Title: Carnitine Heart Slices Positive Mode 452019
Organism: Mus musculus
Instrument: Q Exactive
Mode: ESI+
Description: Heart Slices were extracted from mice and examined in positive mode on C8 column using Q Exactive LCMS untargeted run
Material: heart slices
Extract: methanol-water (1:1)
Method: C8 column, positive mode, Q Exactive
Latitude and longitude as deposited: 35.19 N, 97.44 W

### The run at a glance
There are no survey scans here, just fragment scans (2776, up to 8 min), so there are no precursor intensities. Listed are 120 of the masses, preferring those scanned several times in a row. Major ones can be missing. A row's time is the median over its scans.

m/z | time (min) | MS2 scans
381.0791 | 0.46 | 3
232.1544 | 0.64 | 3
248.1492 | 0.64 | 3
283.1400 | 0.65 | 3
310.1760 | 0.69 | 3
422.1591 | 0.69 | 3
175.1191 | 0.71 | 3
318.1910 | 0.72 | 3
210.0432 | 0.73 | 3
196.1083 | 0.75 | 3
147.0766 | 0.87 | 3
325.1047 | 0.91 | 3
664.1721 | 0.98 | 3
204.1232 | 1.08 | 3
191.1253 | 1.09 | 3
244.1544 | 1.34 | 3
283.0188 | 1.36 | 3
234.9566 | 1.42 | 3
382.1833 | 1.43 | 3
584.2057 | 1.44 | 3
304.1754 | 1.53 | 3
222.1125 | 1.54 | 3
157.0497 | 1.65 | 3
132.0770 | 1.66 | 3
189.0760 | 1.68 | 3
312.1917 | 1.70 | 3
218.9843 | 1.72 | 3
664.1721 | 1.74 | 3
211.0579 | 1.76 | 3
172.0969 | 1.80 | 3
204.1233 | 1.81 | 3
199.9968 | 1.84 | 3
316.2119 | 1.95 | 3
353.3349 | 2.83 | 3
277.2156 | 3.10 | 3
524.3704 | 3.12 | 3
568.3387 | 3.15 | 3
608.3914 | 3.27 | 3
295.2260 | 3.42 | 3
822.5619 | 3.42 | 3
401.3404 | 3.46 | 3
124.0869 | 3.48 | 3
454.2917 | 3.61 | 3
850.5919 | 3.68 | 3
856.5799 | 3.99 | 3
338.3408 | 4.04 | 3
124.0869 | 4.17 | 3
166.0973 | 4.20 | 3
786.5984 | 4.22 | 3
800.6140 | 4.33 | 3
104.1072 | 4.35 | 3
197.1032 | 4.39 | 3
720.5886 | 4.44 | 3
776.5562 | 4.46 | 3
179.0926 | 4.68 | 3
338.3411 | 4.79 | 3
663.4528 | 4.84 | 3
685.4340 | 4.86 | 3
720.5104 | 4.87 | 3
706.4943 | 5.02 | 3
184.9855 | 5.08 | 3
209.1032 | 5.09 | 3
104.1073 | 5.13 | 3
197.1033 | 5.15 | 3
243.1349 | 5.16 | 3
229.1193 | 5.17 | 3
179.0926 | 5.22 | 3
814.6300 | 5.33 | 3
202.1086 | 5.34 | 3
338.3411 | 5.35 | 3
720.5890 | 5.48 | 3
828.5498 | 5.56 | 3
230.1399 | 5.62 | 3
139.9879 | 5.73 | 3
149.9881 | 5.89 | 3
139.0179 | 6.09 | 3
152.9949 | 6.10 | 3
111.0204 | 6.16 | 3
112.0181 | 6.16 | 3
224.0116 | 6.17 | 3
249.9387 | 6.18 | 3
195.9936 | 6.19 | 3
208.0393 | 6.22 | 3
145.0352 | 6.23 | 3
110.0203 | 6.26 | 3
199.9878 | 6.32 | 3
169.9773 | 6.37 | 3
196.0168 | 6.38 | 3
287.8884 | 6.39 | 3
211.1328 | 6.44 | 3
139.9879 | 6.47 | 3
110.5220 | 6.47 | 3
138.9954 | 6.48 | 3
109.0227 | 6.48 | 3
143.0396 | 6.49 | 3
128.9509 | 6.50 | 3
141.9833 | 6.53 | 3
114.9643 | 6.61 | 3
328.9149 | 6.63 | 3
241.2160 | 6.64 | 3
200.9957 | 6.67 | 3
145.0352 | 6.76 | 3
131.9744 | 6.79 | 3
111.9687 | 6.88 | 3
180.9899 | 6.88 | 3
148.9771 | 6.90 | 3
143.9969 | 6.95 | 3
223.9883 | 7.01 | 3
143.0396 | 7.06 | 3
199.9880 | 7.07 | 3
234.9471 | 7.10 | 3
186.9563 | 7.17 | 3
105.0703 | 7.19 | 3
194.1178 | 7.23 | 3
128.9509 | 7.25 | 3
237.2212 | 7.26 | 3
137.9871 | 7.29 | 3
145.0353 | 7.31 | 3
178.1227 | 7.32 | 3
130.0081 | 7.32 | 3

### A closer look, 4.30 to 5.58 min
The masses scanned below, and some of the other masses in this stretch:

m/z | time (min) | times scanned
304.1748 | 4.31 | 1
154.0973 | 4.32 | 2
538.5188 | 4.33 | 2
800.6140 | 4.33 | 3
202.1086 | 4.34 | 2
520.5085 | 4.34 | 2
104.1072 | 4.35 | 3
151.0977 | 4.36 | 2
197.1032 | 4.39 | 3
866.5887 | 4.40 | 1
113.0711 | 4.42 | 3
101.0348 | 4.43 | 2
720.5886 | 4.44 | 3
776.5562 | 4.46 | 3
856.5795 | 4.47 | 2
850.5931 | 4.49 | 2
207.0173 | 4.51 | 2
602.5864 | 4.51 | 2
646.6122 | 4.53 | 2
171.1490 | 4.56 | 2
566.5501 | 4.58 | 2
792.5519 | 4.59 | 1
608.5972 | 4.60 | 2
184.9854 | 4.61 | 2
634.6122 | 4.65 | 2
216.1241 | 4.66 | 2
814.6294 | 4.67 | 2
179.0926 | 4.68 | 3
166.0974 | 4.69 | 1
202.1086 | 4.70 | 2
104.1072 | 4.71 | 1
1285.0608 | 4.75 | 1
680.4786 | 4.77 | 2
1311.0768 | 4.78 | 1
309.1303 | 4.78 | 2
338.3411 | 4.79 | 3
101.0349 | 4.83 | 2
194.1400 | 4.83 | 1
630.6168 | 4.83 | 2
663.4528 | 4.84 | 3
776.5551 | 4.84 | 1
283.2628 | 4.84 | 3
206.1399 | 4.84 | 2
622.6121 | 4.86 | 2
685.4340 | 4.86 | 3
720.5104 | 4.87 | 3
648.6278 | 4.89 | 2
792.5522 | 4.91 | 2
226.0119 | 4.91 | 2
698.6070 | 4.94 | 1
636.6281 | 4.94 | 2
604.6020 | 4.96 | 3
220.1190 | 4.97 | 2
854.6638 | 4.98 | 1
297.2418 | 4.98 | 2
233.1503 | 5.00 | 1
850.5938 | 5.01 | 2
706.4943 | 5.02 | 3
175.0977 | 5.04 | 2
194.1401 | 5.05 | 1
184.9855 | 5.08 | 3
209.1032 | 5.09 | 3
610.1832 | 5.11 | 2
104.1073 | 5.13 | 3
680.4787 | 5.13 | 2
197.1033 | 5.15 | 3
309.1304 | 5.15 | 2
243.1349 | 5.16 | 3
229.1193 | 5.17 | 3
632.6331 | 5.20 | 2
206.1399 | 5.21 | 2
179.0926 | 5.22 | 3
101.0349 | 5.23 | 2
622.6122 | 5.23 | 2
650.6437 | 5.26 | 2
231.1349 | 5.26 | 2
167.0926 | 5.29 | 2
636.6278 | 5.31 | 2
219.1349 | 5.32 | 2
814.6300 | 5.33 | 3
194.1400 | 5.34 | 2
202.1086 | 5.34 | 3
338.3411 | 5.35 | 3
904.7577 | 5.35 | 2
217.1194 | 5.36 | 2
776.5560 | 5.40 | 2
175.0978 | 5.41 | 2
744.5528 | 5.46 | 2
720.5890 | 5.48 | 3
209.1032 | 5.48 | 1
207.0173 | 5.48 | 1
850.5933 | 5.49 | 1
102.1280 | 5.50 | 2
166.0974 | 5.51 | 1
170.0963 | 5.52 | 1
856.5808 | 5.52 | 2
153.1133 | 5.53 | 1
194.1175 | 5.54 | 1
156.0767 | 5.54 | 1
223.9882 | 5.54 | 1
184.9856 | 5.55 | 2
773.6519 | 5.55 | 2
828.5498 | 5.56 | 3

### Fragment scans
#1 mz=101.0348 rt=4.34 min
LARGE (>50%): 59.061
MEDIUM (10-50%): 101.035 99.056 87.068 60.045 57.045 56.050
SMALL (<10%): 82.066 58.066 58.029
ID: Ion C3H5N2O2+, likely [M+H]+ of C3H4N2O2; structure open. Some main peaks are unassigned, so the spectrum may be mixed.

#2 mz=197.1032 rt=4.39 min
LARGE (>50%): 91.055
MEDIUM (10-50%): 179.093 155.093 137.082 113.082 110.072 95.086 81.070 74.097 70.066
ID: Ion C8H13N4O2+, likely [M+H]+ of C8H12N4O2; structure open. A better scan would help confirm this. Estimated probability 0.84.
Assigned peaks: 179.093 C8H11N4O+ loss of H2O; 155.093 C6H11N4O+ loss of C2H2O; 137.082 C6H9N4+ loss of C2H4O2; 113.082 C4H9N4+ loss of C4H4O2; 110.072 C5H8N3+ loss of C3H5NO2; 81.070 C6H9+; 70.066 C4H8N+

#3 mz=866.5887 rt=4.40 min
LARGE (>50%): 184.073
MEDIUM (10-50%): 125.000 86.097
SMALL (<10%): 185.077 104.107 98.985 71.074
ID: Tentatively the lipid PC 40:6;O2 (C48H84NO10P, [M+H]+). Estimated probability 0.70.
Assigned peaks: 125.000 C2H6O4P+; 86.097 C5H12N+

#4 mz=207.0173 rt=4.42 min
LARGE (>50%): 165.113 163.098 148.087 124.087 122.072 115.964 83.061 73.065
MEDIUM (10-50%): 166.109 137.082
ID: Small ions: 83.061 C4H7N2+.

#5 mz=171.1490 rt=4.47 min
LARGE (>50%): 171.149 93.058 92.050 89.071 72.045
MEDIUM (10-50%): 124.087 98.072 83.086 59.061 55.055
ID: Ion C9H19N2O+, likely [M+H]+ of C9H18N2O; structure open. Estimated probability 0.87.
Assigned peaks: 93.058 C6H7N+•; 92.050 C6H6N+; 89.071 C3H9N2O+ loss of C6H10; 83.086 C6H11+ loss of C3H8N2O; 72.045 C3H6NO+ loss of C6H13N; 59.061 C2H7N2+; 55.055 C4H7+
Possible structures for C9H18N2O [M+H]+ (probability): 3-Cyclohexyl-1,1-dimethylurea, CN(C)C(=O)NC1CCCCC1 (0.35); other (0.65)

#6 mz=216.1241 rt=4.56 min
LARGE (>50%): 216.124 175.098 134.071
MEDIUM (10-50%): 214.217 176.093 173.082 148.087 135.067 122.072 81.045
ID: Best ion formula, uncertain: C11H14N5+. Estimated probability 0.57.
Assigned peaks: 216.124 precursor; 176.093 C8H10N5+ loss of C3H4; 175.098 C9H11N4+ loss of C2H3N; 173.082 C9H9N4+ loss of C2H5N; 148.087 C8H10N3+ loss of C3H4N2; 135.067 C6H7N4+ loss of C5H7N; 134.071 C7H8N3+ loss of C4H6N2; 122.072 C6H8N3+ loss of C5H6N2; 81.045 C4H5N2+

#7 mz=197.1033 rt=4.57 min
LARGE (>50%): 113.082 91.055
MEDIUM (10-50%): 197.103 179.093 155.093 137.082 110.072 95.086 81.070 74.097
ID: Ion C8H13N4O2+, likely [M+H]+ of C8H12N4O2; structure open. A better scan would help confirm this. Estimated probability 0.82.
Assigned peaks: 197.103 precursor; 179.093 C8H11N4O+ loss of H2O; 155.093 C6H11N4O+ loss of C2H2O; 137.082 C6H9N4+ loss of C2H4O2; 113.082 C4H9N4+ loss of C4H4O2; 110.072 C5H8N3+ loss of C3H5NO2; 81.070 C6H9+

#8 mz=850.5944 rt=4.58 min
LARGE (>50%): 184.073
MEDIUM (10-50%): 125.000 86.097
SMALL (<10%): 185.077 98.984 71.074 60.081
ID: Tentatively the lipid PC 40:6;O (C48H84NO9P, [M+H]+). Estimated probability 0.68.
Assigned peaks: 125.000 C2H6O4P+; 86.097 C5H12N+; 60.081 C3H10N+

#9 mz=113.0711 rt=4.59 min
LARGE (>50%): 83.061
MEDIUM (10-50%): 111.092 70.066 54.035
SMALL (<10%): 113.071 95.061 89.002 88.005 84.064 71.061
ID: Ion C5H9N2O+, likely [M+H]+ of C5H8N2O; structure open. Estimated probability 0.74.
Assigned peaks: 113.071 precursor; 95.061 C5H7N2+ loss of H2O; 83.061 C4H7N2+ loss of CH2O; 71.061 C3H7N2+ loss of C2H2O; 70.066 C4H8N+ loss of HNCO; 54.035 C3H4N+ loss of C2H5NO
Possible structures for C5H8N2O [M+H]+ (probability): 2H-pyrimidin-1-ylmethanol, OCN1C=CC=NC1 (0.05); 3-(2-oxoethylamino)propanenitrile, N#CCCNCC=O (0.05); other (0.90)

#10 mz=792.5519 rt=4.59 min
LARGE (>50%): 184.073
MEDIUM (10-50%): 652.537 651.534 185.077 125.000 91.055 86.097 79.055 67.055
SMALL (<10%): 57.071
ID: Best ion formula, uncertain: C45H79NO8P+. Estimated probability 0.85. Class: Glycerophospholipids.
Assigned peaks: 125.000 C2H6O4P+; 91.055 C7H7+; 86.097 C5H12N+; 79.055 C6H7+; 67.055 C5H7+; 57.071 C4H9+

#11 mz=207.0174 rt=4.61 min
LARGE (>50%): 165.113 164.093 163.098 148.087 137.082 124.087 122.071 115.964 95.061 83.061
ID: Small ions: 95.061 C5H7N2+, 83.061 C4H7N2+.

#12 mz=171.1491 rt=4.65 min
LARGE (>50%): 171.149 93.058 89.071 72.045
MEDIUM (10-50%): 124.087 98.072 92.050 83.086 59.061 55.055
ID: Ion C9H19N2O+, likely [M+H]+ of C9H18N2O; structure open. Estimated probability 0.85.
Assigned peaks: 171.149 precursor; 93.058 C6H7N+•; 92.050 C6H6N+; 89.071 C3H9N2O+ loss of C6H10; 83.086 C6H11+ loss of C3H8N2O; 72.045 C3H6NO+ loss of C6H13N; 59.061 C2H7N2+; 55.055 C4H7+
Possible structures for C9H18N2O [M+H]+ (probability): 3-Cyclohexyl-1,1-dimethylurea, CN(C)C(=O)NC1CCCCC1 (0.34); other (0.66)

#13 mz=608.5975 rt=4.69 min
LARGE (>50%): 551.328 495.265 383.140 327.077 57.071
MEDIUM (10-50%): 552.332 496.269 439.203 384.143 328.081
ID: Composition C39H78NO3+; not identified further. A better scan would help confirm this. Some main peaks are unassigned, so the spectrum may be mixed.

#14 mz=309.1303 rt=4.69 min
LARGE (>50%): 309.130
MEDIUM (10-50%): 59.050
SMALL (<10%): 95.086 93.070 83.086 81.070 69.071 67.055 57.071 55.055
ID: Best ion formula, uncertain: C14H22NaO6+. Another ion of the same compound would help confirm this. Estimated probability 0.53.
Assigned peaks: 309.130 precursor; 95.086 C7H11+; 93.070 C7H9+; 83.086 C6H11+; 81.070 C6H9+; 69.071 C5H9+; 67.055 C5H7+; 59.050 C3H7O+; 57.071 C4H9+; 55.055 C4H7+

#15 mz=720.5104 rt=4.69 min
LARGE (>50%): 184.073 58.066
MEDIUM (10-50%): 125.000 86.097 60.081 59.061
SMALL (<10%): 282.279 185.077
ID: Small ions: 86.097 C5H12N+, 60.081 C3H10N+, 59.061 C2H7N2+, 58.066 C3H8N+.

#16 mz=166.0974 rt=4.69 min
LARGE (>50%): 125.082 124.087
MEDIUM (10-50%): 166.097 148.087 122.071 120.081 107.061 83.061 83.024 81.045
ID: Best ion formula, uncertain: C8H12N3O+. Estimated probability 0.54.
Assigned peaks: 166.097 precursor; 148.087 C8H10N3+ loss of H2O; 124.087 C6H10N3+ loss of C2H2O; 122.071 C6H8N3+ loss of C2H4O; 107.061 C6H7N2+ loss of C2H5NO; 83.061 C4H7N2+ loss of C4H5NO; 83.024 C3H3N2O+ loss of C5H9N; 81.045 C4H5N2+ loss of C4H7NO

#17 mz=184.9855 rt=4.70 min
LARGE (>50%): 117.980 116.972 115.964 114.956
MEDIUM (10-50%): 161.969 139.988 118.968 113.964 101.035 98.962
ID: Likely inorganic or metal-containing ion. Estimated probability 0.80.

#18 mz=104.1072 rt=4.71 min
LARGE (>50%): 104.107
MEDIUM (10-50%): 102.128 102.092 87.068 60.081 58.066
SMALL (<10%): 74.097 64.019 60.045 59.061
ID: Best ion formula, uncertain: C5H14NO+.

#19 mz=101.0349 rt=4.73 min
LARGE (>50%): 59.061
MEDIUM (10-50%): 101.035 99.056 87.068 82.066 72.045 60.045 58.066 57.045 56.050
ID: Ion C3H5N2O2+, likely [M+H]+ of C3H4N2O2; structure open. Some main peaks are unassigned, so the spectrum may be mixed.

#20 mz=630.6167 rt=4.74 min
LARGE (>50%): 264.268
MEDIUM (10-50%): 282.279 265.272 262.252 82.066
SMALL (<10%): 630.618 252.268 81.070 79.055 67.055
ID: Composition C42H80NO2+; not identified further. Estimated probability 1.00. Class: Sphingolipids.
Assigned peaks: 630.618 precursor; 282.279 C18H36NO+; 264.268 C18H34N+; 262.252 C18H32N+; 252.268 C17H34N+; 82.066 C5H8N+; 81.070 C6H9+; 79.055 C6H7+; 67.055 C5H7+

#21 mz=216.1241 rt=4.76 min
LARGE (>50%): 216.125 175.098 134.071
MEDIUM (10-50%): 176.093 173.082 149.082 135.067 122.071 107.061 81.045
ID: Best ion formula, uncertain: C11H14N5+. A better scan would help confirm this. Estimated probability 0.75.
Assigned peaks: 216.125 precursor; 176.093 C8H10N5+ loss of C3H4; 175.098 C9H11N4+ loss of C2H3N; 173.082 C9H9N4+ loss of C2H5N; 149.082 C7H9N4+ loss of C4H5N; 135.067 C6H7N4+ loss of C5H7N; 134.071 C7H8N3+ loss of C4H6N2; 122.071 C6H8N3+ loss of C5H6N2; 107.061 C6H7N2+; 81.045 C4H5N2+

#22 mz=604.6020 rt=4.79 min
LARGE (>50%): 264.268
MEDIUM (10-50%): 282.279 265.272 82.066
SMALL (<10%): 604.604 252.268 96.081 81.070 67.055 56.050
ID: Composition C40H78NO2+; not identified further. Estimated probability 1.00. Class: Sphingolipids.
Assigned peaks: 604.604 precursor; 282.279 C18H36NO+; 264.268 C18H34N+; 252.268 C17H34N+; 96.081 C6H10N+; 82.066 C5H8N+; 81.070 C6H9+; 67.055 C5H7+; 56.050 C3H6N+

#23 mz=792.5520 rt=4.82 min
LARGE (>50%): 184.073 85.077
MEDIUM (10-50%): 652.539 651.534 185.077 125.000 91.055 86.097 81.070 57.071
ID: Best ion formula, uncertain: C45H79NO8P+. Estimated probability 0.85. Class: Glycerophospholipids.
Assigned peaks: 125.000 C2H6O4P+; 91.055 C7H7+; 86.097 C5H12N+; 81.070 C6H9+; 57.071 C4H9+

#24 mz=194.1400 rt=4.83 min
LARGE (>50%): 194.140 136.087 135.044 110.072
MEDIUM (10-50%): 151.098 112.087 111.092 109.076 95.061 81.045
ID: Best ion formula, uncertain: C9H16N5+. Estimated probability 0.57.
Assigned peaks: 194.140 precursor; 151.098 C7H11N4+ loss of C2H5N; 136.087 C7H10N3+ loss of C2H6N2; 112.087 C5H10N3+ loss of C4H6N2; 111.092 C6H11N2+ loss of C3H5N3; 110.072 C5H8N3+ loss of C4H8N2; 109.076 C6H9N2+ loss of C3H7N3; 95.061 C5H7N2+ loss of C4H9N3; 81.045 C4H5N2+

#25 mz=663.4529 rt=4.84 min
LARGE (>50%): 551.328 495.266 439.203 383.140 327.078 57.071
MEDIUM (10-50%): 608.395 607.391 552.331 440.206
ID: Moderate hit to Tris(2,4-di-tert-butylphenyl)phosphate, CC(C)(C)c1ccc(OP(=O)(Oc2ccc(C(C)(C)C)cc2C(C)(C)C)Oc2ccc(C(C)(C)C)cc2C(C)(C)C)c(C(C)(C)C)c1; C42H63O4P as [M+H]+. The formula is firmer than the structure. (Organic acids and derivatives / Organic phosphoric acids and derivatives).
Assigned peaks: 607.391 C38H56O4P+ loss of C4H8; 551.328 C34H48O4P+; 495.266 C30H40O4P+; 439.203 C26H32O4P+; 383.140 C22H24O4P+; 327.078 C18H16O4P+

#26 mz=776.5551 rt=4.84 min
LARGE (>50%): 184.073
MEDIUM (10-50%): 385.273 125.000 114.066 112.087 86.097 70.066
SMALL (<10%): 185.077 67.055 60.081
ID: Best ion formula, uncertain: C45H79NO7P+. A better scan would help confirm this. Estimated probability 0.74.
Assigned peaks: 125.000 C2H6O4P+; 86.097 C5H12N+; 70.066 C4H8N+; 67.055 C5H7+; 60.081 C3H10N+

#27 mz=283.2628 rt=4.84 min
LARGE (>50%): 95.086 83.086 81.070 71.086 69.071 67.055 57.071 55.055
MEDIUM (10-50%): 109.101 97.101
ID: Ion C18H35O2+, likely [M+H]+ of C18H34O2; structure open. Estimated probability 0.81. Class: Fatty Acyls.
Assigned peaks: 109.101 C8H13+; 97.101 C7H13+; 95.086 C7H11+; 83.086 C6H11+; 81.070 C6H9+; 71.086 C5H11+; 69.071 C5H9+; 67.055 C5H7+; 57.071 C4H9+; 55.055 C4H7+

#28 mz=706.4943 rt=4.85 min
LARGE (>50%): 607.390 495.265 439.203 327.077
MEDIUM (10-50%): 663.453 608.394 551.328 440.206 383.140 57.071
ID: Small ions: 57.071 C4H9+.

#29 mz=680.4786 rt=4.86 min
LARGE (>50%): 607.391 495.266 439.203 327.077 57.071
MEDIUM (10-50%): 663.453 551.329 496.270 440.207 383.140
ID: Appears at about the same time as scan 25, and the two masses fit one molecule, C42H63O4P, as [M+H]+ there and [M+NH4]+ here. [M+NH4]+ of C42H63O4P, probably Tris(2,4-di-tert-butylphenyl)phosphate, CC(C)(C)c1ccc(OP(=O)(Oc2ccc(C(C)(C)C)cc2C(C)(C)C)Oc2ccc(C(C)(C)C)cc2C(C)(C)C)c(C(C)(C)C)c1. Estimated probability 0.72. Class: Organic phosphoric acids and derivatives.
Assigned peaks: 663.453 C42H64O4P+ loss of NH3; 607.391 C38H56O4P+ loss of C4H11N; 551.329 C34H48O4P+; 495.266 C30H40O4P+; 439.203 C26H32O4P+; 327.077 C18H16O4P+; 57.071 C4H9+ (piece *C(C)(C)C)
Possible structures for C42H63O4P [M+NH4]+ (probability): Tris(2,4-di-tert-butylphenyl)phosphate, CC(C)(C)c1ccc(OP(=O)(Oc2ccc(C(C)(C)C)cc2C(C)(C)C)Oc2ccc(C(C)(C)C)cc2C(C)(C)C)c(C(C)(C)C)c1 (0.72); other (0.28)

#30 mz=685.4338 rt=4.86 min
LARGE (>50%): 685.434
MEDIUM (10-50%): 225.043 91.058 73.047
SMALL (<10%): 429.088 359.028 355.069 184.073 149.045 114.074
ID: Comes out with scan 25, and together they fit one molecule, C42H63O4P, as [M+H]+ there and [M+Na]+ here. That would make the ion C42H63NaO4P+.

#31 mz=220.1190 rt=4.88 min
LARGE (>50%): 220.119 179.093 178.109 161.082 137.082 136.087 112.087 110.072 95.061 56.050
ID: Best ion formula, uncertain: C10H14N5O+. A better scan would help confirm this. Estimated probability 0.86.
Assigned peaks: 220.119 precursor; 179.093 C8H11N4O+ loss of C2H3N; 178.109 C8H12N5+ loss of C2H2O; 161.082 C8H9N4+ loss of C2H5NO; 137.082 C6H9N4+ loss of C4H5NO; 136.087 C7H10N3+ loss of C3H4N2O; 112.087 C5H10N3+; 110.072 C5H8N3+; 95.061 C5H7N2+; 56.050 C3H6N+

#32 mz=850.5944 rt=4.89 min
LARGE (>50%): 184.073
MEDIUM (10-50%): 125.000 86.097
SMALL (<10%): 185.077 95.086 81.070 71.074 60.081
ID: Tentatively the lipid PC 40:6;O (C48H84NO9P, [M+H]+). Estimated probability 0.68.
Assigned peaks: 125.000 C2H6O4P+; 86.097 C5H12N+; 60.081 C3H10N+

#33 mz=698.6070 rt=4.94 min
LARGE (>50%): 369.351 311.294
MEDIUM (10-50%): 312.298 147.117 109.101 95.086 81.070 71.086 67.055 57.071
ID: Best ion formula, uncertain: C45H80NO4+. Estimated probability 0.53.
Assigned peaks: 311.294 C20H39O2+; 147.117 C11H15+; 109.101 C8H13+; 95.086 C7H11+; 81.070 C6H9+; 71.086 C5H11+; 67.055 C5H7+; 57.071 C4H9+

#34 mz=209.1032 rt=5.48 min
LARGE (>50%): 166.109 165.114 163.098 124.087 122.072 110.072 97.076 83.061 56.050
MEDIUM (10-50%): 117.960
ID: Best ion formula, uncertain: C9H13N4O2+. A better scan would help confirm this. Estimated probability 0.86.
Assigned peaks: 165.114 C8H13N4+ loss of CO2; 163.098 C8H11N4+ loss of CH2O2; 124.087 C6H10N3+ loss of C3H3NO2; 122.072 C6H8N3+ loss of C3H5NO2; 110.072 C5H8N3+ loss of C4H5NO2; 97.076 C5H9N2+; 83.061 C4H7N2+; 56.050 C3H6N+

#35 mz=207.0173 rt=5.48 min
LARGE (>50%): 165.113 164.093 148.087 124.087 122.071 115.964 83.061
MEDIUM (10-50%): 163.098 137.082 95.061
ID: Small ions: 95.061 C5H7N2+, 83.061 C4H7N2+.

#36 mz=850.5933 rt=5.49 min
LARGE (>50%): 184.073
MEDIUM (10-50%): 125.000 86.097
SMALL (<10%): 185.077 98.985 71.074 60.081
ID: Tentatively the lipid PC 40:6;O (C48H84NO9P, [M+H]+). Estimated probability 0.68.
Assigned peaks: 125.000 C2H6O4P+; 86.097 C5H12N+; 60.081 C3H10N+

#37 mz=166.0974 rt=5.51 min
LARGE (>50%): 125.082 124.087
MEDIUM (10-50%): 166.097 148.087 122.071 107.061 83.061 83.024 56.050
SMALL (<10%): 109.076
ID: Composition C8H12N3O+; not identified further. Estimated probability 0.99.
Assigned peaks: 166.097 precursor; 148.087 C8H10N3+ loss of H2O; 124.087 C6H10N3+ loss of C2H2O; 122.071 C6H8N3+ loss of C2H4O; 109.076 C6H9N2+ loss of C2H3NO; 107.061 C6H7N2+ loss of C2H5NO; 83.061 C4H7N2+ loss of C4H5NO; 83.024 C3H3N2O+ loss of C5H9N; 56.050 C3H6N+

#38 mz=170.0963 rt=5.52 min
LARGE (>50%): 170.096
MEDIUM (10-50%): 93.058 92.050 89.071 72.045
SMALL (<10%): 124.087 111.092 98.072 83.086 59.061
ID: Composition C12H12N+; not identified further.

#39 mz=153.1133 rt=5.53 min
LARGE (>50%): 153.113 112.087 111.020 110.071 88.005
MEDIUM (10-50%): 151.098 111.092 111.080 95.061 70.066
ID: Best ion formula, uncertain: C7H13N4+. Estimated probability 0.83.
Assigned peaks: 153.113 precursor; 112.087 C5H10N3+ loss of C2H3N; 111.092 C6H11N2+ loss of CH2N2; 110.071 C5H8N3+ loss of C2H5N; 95.061 C5H7N2+ loss of C2H6N2; 70.066 C4H8N+ loss of C3H5N3

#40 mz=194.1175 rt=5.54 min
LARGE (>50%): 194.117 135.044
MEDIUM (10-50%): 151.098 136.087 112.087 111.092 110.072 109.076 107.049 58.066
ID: Ion C11H16NO2+, likely [M+H]+ of C11H15NO2; structure open.

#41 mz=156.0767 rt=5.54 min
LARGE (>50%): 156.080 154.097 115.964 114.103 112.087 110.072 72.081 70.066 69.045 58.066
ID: Ion C6H10N3O2+, likely [M+H]+ of C6H9N3O2; structure open. Estimated probability 0.71.
Assigned peaks: 112.087 C5H10N3+ loss of CO2; 110.072 C5H8N3+ loss of CH2O2; 72.081 C4H10N+ loss of C2N2O2; 70.066 C4H8N+ loss of C2H2N2O2; 69.045 C3H5N2+ loss of C3H5NO2; 58.066 C3H8N+ loss of C3H2N2O2
Possible structures for C6H9N3O2 [M+H]+ (probability): histidine, NC(Cc1c[nH]cn1)C(=O)O (0.11); other (0.89)

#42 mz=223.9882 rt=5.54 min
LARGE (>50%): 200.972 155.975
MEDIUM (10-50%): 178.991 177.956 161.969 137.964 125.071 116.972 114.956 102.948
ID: Likely inorganic or metal-containing ion. Estimated probability 0.65.

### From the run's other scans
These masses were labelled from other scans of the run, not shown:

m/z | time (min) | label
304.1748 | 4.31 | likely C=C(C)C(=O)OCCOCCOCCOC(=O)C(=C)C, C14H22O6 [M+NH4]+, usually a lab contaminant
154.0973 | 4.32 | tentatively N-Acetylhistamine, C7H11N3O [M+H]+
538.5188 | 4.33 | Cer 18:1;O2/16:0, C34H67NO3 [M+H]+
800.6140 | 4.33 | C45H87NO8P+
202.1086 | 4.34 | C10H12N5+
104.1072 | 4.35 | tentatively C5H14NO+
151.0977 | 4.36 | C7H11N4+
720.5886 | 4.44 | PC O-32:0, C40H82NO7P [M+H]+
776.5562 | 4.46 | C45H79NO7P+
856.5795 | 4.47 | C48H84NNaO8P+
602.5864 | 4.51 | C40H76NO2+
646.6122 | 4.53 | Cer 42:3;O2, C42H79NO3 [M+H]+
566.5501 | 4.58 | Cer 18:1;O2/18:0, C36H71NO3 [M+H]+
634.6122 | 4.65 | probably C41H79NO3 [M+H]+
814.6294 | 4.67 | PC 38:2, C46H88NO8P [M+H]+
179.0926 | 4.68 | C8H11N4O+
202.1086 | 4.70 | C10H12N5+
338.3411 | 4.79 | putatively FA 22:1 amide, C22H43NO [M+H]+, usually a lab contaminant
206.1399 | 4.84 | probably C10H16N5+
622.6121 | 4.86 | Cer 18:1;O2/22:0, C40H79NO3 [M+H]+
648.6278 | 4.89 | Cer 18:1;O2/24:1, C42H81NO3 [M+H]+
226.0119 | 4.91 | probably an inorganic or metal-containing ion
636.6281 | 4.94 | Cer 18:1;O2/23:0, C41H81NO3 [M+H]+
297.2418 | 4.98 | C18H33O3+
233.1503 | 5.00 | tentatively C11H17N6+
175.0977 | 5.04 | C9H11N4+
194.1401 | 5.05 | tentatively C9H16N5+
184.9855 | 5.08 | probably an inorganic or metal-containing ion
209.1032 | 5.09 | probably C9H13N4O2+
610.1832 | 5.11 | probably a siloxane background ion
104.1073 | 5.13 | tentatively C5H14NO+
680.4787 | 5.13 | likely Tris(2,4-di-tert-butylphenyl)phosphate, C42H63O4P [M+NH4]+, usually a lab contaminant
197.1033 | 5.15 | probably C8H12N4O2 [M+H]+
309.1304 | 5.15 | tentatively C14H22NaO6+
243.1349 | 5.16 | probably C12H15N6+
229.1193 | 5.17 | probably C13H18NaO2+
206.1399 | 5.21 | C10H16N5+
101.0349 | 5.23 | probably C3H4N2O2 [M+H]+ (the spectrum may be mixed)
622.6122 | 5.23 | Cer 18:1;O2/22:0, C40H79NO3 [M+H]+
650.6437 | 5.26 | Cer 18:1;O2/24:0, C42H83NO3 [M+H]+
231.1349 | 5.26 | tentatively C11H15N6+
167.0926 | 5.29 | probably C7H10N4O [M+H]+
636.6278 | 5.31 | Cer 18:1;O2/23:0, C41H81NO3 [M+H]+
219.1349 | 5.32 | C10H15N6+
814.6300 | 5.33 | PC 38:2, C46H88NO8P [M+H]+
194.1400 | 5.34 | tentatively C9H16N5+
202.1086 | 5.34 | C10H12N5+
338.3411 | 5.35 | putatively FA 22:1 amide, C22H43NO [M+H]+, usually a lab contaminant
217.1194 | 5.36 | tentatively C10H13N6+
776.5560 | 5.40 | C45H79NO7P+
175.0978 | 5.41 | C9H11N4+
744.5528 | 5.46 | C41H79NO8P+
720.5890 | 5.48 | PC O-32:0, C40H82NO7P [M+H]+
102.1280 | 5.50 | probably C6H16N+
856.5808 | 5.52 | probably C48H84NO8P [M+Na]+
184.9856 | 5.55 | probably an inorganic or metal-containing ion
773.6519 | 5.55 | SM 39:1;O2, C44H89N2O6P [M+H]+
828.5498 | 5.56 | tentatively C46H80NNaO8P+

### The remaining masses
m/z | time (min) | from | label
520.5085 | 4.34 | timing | probably [M+H-H2O]+ of the molecule that gives 538.5188 (Cer 18:1;O2/16:0)
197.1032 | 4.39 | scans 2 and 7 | probably C8H12N4O2 [M+H]+
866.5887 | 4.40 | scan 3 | tentatively PC 40:6;O2, C48H84NO10P [M+H]+
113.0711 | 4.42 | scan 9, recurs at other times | probably C5H8N2O [M+H]+ (perhaps background, or a peak's tail)
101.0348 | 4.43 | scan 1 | probably C3H4N2O2 [M+H]+ (the spectrum may be mixed)
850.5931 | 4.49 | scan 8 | tentatively PC 40:6;O, C48H84NO9P [M+H]+
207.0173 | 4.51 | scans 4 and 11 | unknown
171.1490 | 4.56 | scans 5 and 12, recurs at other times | probably C9H18N2O [M+H]+ (perhaps background, or a peak's tail)
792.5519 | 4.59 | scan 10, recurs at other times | tentatively C45H79NO8P+ (perhaps background, or a peak's tail)
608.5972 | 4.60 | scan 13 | probably C39H78NO3+ (the spectrum may be mixed)
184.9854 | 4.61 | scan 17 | probably an inorganic or metal-containing ion
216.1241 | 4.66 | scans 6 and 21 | tentatively C11H14N5+
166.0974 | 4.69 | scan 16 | tentatively C8H12N3O+
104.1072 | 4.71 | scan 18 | tentatively C5H14NO+
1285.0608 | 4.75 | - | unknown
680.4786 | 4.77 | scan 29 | likely Tris(2,4-di-tert-butylphenyl)phosphate, C42H63O4P [M+NH4]+, usually a lab contaminant
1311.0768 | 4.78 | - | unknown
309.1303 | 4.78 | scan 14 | tentatively C14H22NaO6+
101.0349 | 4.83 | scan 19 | probably C3H4N2O2 [M+H]+ (the spectrum may be mixed)
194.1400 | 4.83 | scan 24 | tentatively C9H16N5+
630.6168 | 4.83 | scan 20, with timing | probably [M+H-H2O]+ of the molecule that gives 648.6278 (Cer 18:1;O2/24:1)
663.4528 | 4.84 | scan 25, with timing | probably [M+H]+ of the molecule that gives 680.4786 (likely Tris(2,4-di-tert-butylphenyl)phosphate), usually a lab contaminant
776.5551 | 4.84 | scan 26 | tentatively C45H79NO7P+
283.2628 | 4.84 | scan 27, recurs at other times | probably C18H34O2 [M+H]+ (perhaps background, or a peak's tail)
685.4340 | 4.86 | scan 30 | probably C42H63NaO4P+
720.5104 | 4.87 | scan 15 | unknown
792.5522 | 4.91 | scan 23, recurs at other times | tentatively C45H79NO8P+ (perhaps background, or a peak's tail)
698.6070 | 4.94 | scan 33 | tentatively C45H80NO4+
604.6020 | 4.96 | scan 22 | C40H78NO2+
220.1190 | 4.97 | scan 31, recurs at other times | tentatively C10H14N5O+ (perhaps background, or a peak's tail)
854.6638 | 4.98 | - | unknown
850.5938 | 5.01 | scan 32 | tentatively PC 40:6;O, C48H84NO9P [M+H]+
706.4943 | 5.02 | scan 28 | unknown
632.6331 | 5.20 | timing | probably [M+H-H2O]+ of the molecule that gives 650.6437 (Cer 18:1;O2/24:0)
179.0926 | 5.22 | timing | probably [M+H-H2O]+ of the molecule that gives 197.1033 (C8H12N4O2)
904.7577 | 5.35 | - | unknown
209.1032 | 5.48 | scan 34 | tentatively C9H13N4O2+
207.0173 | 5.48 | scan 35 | unknown
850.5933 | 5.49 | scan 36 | tentatively PC 40:6;O, C48H84NO9P [M+H]+
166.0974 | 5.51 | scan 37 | C8H12N3O+
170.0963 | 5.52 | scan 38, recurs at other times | probably C12H12N+ (perhaps background, or a peak's tail)
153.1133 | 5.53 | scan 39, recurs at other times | tentatively C7H13N4+ (perhaps background, or a peak's tail)
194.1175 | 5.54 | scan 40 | probably C11H15NO2 [M+H]+
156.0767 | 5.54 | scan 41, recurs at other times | probably C6H9N3O2 [M+H]+ (perhaps background, or a peak's tail)
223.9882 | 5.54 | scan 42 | probably an inorganic or metal-containing ion

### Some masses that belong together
- At 4.33 min, 2 masses probably come from one molecule, Cer 18:1;O2/16:0 (C34H67NO3): 538.5188 [M+H]+ and 520.5085 [M+H-H2O]+.
- At 4.77 min, 2 masses probably come from one molecule, likely Tris(2,4-di-tert-butylphenyl)phosphate (C42H63O4P), usually a lab contaminant: 680.4786 [M+NH4]+ and 663.4528 [M+H]+.
- At 4.89 min, 2 masses probably come from one molecule, Cer 18:1;O2/24:1 (C42H81NO3): 648.6278 [M+H]+ and 630.6168 [M+H-H2O]+.
- At 5.15 min, 2 masses probably come from one molecule, C8H12N4O2: 197.1033 [M+H]+ and 179.0926 [M+H-H2O]+.
- At 5.26 min, 2 masses probably come from one molecule, Cer 18:1;O2/24:0 (C42H83NO3): 650.6437 [M+H]+ and 632.6331 [M+H-H2O]+.